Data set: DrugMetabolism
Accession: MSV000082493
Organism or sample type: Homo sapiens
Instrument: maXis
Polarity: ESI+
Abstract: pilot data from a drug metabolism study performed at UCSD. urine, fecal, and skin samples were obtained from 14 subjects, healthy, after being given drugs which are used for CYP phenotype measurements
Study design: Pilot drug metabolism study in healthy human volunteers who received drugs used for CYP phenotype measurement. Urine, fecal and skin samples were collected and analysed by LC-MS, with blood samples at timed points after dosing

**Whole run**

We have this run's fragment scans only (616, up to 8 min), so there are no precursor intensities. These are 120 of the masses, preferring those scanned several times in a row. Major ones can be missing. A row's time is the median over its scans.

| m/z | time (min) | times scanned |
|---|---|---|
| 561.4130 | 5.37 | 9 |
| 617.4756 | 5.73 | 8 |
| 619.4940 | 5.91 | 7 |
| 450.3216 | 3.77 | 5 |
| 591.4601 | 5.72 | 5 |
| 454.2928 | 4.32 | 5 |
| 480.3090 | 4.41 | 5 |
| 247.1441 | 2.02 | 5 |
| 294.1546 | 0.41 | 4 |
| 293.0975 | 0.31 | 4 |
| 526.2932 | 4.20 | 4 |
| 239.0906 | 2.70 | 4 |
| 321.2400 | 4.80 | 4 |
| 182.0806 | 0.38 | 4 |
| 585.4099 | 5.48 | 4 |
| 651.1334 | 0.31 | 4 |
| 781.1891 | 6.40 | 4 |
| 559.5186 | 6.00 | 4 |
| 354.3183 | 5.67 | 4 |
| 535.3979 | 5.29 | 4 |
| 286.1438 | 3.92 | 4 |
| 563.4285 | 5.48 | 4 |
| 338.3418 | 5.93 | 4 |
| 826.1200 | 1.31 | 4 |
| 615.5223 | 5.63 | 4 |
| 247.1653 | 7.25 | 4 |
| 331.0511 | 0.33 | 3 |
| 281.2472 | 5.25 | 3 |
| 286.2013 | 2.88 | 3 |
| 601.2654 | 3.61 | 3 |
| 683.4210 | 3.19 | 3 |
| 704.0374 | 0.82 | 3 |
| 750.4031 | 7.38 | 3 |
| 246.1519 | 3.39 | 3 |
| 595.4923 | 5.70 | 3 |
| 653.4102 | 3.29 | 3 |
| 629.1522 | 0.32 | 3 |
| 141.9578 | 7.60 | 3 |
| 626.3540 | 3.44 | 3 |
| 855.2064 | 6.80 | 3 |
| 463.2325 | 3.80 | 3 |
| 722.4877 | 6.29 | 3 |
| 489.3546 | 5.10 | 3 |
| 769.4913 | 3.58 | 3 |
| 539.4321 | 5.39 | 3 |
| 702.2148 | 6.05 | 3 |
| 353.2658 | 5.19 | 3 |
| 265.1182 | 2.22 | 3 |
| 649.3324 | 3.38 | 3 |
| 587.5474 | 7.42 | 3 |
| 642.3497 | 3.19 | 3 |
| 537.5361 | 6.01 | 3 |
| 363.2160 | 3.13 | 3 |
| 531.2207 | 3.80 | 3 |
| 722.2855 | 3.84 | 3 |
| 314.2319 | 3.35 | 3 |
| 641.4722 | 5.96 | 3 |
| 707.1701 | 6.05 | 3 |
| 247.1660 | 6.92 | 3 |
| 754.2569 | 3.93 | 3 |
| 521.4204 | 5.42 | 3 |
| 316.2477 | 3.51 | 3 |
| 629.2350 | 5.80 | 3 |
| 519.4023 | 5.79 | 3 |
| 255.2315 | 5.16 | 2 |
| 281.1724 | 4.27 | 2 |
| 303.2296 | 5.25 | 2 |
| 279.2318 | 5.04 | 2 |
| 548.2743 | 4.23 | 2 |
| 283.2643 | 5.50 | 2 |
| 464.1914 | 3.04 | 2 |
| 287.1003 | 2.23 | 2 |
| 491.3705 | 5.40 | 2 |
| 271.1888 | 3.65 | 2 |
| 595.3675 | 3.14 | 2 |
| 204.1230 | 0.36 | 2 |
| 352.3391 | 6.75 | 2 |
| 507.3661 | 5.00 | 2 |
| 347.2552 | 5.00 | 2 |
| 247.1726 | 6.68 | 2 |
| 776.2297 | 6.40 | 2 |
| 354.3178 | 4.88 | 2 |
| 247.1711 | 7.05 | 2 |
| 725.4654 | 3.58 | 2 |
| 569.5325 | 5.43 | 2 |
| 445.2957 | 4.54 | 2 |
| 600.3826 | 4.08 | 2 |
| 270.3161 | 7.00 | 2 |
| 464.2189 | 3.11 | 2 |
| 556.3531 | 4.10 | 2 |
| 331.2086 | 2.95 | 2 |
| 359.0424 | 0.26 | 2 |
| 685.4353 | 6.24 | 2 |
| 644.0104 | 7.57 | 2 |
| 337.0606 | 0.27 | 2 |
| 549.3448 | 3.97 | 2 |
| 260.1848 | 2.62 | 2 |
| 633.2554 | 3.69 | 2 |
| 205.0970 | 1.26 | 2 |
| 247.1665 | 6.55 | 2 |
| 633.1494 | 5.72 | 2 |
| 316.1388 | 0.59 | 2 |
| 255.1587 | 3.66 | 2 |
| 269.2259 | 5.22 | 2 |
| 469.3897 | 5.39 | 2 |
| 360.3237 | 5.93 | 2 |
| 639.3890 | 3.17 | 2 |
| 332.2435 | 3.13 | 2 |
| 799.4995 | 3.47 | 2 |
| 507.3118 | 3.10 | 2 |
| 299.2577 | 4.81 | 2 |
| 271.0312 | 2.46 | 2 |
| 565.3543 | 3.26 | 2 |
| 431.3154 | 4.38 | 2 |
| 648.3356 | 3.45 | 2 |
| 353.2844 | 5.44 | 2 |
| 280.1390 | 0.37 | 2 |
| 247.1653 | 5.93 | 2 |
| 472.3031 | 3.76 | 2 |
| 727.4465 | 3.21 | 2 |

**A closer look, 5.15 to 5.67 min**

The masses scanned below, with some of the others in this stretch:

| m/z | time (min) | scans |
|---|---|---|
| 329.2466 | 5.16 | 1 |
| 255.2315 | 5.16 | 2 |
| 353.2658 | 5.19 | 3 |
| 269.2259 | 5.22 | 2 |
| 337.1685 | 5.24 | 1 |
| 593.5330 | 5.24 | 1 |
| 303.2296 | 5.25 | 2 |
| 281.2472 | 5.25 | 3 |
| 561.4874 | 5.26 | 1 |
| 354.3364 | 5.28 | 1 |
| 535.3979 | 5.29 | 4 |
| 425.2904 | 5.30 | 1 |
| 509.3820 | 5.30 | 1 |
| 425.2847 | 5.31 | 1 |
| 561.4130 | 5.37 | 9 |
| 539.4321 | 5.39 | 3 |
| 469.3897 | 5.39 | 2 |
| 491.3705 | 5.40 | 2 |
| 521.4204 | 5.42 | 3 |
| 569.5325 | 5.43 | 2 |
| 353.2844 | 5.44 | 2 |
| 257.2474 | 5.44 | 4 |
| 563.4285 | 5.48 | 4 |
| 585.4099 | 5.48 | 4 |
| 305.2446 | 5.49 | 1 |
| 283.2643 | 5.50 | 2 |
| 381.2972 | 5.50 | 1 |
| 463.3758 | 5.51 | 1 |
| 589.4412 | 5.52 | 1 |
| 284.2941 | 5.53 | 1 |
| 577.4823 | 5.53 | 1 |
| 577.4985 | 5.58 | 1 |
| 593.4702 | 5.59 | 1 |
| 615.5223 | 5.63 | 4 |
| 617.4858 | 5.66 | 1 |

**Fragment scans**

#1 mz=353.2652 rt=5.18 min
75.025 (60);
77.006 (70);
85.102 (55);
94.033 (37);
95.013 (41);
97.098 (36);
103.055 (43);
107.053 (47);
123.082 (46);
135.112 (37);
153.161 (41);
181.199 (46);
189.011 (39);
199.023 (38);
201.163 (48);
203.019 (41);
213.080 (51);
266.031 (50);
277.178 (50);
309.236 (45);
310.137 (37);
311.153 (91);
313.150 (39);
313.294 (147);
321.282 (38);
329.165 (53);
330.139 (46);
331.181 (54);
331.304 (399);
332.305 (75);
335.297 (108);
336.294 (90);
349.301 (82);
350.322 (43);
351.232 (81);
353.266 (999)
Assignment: Best ion formula, uncertain: C19H38NaO4+. Another ion of the same compound would help confirm this.

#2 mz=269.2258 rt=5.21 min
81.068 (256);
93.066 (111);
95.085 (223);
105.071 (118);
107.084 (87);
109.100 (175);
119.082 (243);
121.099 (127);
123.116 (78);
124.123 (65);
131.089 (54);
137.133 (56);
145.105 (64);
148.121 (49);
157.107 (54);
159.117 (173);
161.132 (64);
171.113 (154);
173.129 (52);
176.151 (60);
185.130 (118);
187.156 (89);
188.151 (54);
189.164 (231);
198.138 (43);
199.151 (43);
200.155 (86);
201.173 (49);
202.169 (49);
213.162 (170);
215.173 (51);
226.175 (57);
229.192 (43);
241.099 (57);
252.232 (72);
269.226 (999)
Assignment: The ion is C20H29+. Confidence 0.90.
Peaks:
- 81.068: C6H9+
- 95.085: C7H11+
- 107.084: C8H11+
- 109.100: C8H13+
- 121.099: C9H13+
- 123.116: C9H15+
- 137.133: C10H17+
- 159.117: C12H15+
- 161.132: C12H17+
- 185.130: C14H17+ (loss of C6H12)
- 189.164: C14H21+ (loss of C6H8)
- 213.162: C16H21+ (loss of C4H8)
- 269.226: C20H29+ (precursor)

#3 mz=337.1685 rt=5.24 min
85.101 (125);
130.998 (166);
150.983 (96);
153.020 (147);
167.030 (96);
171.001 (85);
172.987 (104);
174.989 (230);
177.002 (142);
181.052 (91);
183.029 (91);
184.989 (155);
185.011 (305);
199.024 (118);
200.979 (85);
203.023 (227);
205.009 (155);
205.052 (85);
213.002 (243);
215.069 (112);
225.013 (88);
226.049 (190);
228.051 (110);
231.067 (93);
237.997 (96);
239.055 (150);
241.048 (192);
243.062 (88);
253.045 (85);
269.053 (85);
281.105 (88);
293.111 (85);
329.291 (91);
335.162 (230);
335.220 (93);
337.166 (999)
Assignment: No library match. No formula scored well. Losses from the precursor: C4H8 to 281.105. Fragments with one fitting formula: 85.101 C6H13+.

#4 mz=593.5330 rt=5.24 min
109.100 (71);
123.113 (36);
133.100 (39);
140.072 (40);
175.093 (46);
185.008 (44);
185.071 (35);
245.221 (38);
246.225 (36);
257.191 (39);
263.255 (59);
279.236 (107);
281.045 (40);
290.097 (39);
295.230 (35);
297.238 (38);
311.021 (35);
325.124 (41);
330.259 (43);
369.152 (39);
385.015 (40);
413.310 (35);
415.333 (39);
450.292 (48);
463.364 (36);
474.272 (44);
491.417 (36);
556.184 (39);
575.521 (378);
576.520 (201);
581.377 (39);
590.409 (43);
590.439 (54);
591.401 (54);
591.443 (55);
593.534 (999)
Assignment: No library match. No formula scored well. Losses from the precursor: H2O to 575.521. Fragments with one fitting formula: 140.072 C7H10NO2+.

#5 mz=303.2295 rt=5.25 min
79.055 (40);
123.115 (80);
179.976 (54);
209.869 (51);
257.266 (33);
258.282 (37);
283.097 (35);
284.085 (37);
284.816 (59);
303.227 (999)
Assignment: The ion is C18H32NaO2+. Another ion of the same compound would help confirm this.

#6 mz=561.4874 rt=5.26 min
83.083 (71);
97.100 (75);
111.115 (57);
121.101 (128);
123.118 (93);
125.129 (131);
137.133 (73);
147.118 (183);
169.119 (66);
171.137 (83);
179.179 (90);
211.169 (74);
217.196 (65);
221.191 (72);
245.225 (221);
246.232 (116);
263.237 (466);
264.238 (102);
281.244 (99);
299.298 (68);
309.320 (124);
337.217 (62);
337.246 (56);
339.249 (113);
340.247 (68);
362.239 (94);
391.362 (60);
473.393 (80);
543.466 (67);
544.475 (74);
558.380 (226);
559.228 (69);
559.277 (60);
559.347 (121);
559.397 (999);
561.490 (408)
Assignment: Best ion formula, uncertain: C36H65O4+.

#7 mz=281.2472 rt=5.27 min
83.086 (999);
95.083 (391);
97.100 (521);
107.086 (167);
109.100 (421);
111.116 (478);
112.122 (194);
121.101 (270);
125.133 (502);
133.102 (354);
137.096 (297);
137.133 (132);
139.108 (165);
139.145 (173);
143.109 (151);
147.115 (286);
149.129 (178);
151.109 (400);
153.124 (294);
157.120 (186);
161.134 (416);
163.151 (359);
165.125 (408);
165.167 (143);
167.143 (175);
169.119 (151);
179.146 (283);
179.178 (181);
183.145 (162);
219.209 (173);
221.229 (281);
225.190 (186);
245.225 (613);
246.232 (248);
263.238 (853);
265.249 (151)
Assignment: A weak lead: FA 18:2, C18H32O2, [M+H]+. Confidence 0.53.
Peaks:
- 83.086: C6H11+
- 97.100: C7H13+
- 107.086: C8H11+
- 109.100: C8H13+
- 111.116: C8H15+
- 121.101: C9H13+
- 125.133: C9H17+
- 133.102: C10H13+
- 137.096: C9H13O+
- 137.133: C10H17+
- 147.115: C11H15+
- 157.120: C9H17O2+
- 167.143: C11H19O+
- 179.178: C13H23+
- 219.209: C16H27+ (loss of C2H6O2)
- 245.225: C18H29+ (loss of 2 H2O)
- 263.238: C18H31O+ (loss of H2O)

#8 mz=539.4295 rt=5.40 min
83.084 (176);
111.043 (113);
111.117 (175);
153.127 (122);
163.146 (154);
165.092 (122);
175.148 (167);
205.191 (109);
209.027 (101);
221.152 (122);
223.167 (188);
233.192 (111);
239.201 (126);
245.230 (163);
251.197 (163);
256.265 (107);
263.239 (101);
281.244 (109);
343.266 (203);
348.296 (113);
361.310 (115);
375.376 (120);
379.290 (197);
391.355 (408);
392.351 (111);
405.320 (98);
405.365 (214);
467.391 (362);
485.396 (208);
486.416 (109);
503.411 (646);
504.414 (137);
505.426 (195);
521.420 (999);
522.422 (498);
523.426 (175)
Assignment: Best ion formula, uncertain: C32H59O6+. Confidence 0.54.
Structure candidates for C32H58O6 [M+H]+, most likely first:
- 13,20-dioxodotriacontanedioic acid, O=C(O)CCCCCCCCCCCC(=O)CCCCCCC(=O)CCCCCCCCCCCC(=O)O: 21%
- something else: 79%
Peaks:
- 83.084: C6H11+
- 111.043: C6H7O2+
- 111.117: C8H15+
- 153.127: C10H17O+
- 163.146: C12H19+
- 175.148: C13H19+
- 221.152: C14H21O2+
- 223.167: C14H23O2+
- 239.201: C15H27O2+
- 251.197: C16H27O2+
- 263.239: C18H31O+
- 281.244: C18H33O2+
- 361.310: C24H41O2+
- 391.355: C26H47O2+
- 405.320: C22H45O6+
- 467.391: C32H51O2+
- 485.396: C32H53O3+ (loss of 3 H2O)
- 503.411: C32H55O4+ (loss of 2 H2O)
- 521.420: C32H57O5+ (loss of H2O)

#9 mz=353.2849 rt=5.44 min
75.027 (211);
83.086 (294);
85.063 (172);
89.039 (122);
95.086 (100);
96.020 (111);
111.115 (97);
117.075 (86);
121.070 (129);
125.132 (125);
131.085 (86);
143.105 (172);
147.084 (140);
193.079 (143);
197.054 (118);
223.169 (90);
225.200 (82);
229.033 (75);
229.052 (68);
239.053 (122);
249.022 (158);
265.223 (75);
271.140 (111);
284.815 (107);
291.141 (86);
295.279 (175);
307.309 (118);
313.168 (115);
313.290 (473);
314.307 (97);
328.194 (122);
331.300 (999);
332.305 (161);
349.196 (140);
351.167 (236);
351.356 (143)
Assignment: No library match. No formula scored well. Fragments with one fitting formula: 131.085 C10H11+, 125.132 C9H17+, 111.115 C8H15+, 95.086 C7H11+, 89.039 C7H5+, 83.086 C6H11+.

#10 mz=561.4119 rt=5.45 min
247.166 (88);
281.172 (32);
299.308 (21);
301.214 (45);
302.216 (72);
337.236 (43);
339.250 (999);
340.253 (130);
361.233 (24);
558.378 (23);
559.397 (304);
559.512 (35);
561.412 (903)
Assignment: C32H58NaO6+; most likely C32H58O6 as [M+Na]+. No structure assigned. Confidence 0.75.

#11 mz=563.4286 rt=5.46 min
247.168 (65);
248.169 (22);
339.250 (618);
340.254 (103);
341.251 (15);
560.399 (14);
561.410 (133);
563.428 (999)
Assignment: Best ion formula, uncertain: C32H60NaO6+. Confidence 0.59.

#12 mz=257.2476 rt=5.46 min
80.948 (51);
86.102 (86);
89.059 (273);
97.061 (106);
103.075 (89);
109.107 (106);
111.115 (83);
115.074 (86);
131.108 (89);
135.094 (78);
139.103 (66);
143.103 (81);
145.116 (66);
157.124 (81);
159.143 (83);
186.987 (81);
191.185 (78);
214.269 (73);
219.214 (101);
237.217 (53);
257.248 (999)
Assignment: Best ion formula, uncertain: C16H33O2+.

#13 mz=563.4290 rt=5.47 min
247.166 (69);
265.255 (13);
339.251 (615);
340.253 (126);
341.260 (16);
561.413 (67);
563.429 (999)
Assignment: Best ion formula, uncertain: C32H60NaO6+. Confidence 0.59.

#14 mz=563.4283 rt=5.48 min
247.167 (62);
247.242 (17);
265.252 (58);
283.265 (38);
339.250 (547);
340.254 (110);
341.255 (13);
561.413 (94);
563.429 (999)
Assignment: C32H60NaO6+; most likely C32H60O6 as [M+Na]+. No structure assigned. Confidence 0.76.
Peaks:
- 265.252: C18H33O+
- 283.265: C18H35O2+
- 563.429: C32H60NaO6+ (precursor)

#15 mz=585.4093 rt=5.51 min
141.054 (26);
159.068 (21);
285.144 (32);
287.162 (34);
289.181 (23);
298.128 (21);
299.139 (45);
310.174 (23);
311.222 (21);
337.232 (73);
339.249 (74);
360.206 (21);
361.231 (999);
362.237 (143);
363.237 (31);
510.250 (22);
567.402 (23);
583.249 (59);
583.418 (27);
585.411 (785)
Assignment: Comes out with scan 14, and the two masses fit one molecule, C32H60O6, as [M+Na]+ there and [M+2Na-H]+ here. Without that clue: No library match. Candidate ion formulas, none certain: C31H57N2O8+, score 0.24.

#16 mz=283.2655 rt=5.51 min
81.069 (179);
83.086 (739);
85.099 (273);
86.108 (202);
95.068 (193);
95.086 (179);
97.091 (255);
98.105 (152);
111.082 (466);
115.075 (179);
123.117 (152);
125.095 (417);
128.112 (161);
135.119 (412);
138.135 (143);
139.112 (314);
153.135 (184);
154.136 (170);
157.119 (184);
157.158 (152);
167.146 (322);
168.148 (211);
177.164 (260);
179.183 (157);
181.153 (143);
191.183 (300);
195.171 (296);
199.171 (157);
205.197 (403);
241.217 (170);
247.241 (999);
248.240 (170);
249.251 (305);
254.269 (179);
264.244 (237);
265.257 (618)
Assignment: Best ion formula, uncertain: C18H35O2+.

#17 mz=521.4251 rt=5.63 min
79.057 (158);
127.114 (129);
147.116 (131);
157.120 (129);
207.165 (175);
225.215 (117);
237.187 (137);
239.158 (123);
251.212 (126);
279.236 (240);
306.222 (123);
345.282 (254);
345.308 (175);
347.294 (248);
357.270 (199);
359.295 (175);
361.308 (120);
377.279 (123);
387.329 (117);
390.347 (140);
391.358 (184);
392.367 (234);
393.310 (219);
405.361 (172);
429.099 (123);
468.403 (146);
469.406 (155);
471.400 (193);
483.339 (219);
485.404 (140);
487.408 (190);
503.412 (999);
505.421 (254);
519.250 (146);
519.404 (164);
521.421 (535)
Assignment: Best ion formula, uncertain: C32H57O5+. This scan alone may not settle the call.

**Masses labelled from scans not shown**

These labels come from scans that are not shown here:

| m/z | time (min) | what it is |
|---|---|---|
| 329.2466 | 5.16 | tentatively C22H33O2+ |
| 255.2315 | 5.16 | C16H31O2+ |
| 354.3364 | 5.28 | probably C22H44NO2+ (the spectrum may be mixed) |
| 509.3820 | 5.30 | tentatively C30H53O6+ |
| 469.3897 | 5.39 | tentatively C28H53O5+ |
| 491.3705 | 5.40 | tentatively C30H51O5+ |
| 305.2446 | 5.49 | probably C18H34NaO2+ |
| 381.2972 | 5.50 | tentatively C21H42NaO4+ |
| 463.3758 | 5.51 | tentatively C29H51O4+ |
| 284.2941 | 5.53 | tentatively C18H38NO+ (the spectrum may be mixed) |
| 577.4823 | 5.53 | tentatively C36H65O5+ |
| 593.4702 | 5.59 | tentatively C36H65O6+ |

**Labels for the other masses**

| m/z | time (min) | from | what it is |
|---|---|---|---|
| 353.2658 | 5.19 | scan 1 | tentatively C19H38NaO4+ |
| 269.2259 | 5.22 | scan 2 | C20H29+ |
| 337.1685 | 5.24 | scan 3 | no label |
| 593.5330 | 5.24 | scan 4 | no label |
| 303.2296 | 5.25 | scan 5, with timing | probably [M+Na]+ of the molecule that gives 281.2472 (tentatively FA 18:2) |
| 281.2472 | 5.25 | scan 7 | tentatively FA 18:2, C18H32O2 [M+H]+ |
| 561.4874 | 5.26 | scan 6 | tentatively C36H65O4+ |
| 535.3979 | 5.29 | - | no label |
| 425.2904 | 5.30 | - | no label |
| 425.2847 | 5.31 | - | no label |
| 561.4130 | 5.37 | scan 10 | probably C32H58O6 [M+Na]+ |
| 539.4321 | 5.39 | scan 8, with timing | probably [M+H]+ of the molecule that gives 561.4130 (C32H58O6) |
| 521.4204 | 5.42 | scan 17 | tentatively C32H57O5+ |
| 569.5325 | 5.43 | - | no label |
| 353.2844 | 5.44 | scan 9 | no label |
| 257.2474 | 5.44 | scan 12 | tentatively C16H33O2+ |
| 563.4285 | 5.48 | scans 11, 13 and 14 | probably C32H60O6 [M+Na]+ |
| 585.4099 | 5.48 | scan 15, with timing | probably [M+2Na-H]+ of the molecule that gives 563.4285 (C32H60O6) |
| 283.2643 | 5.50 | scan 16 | tentatively C18H35O2+ |
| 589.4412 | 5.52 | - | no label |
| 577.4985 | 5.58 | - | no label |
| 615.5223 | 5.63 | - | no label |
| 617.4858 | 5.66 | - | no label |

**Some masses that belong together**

- At 5.25 min, 2 masses probably come from one molecule, tentatively FA 18:2 (C18H32O2): 281.2472 [M+H]+ and 303.2296 [M+Na]+.
- At 5.37 min, 2 masses probably come from one molecule, C32H58O6: 561.4130 [M+Na]+ and 539.4321 [M+H]+.
- At 5.48 min, 2 masses probably come from one molecule, C32H60O6: 563.4285 [M+Na]+ and 585.4099 [M+2Na-H]+.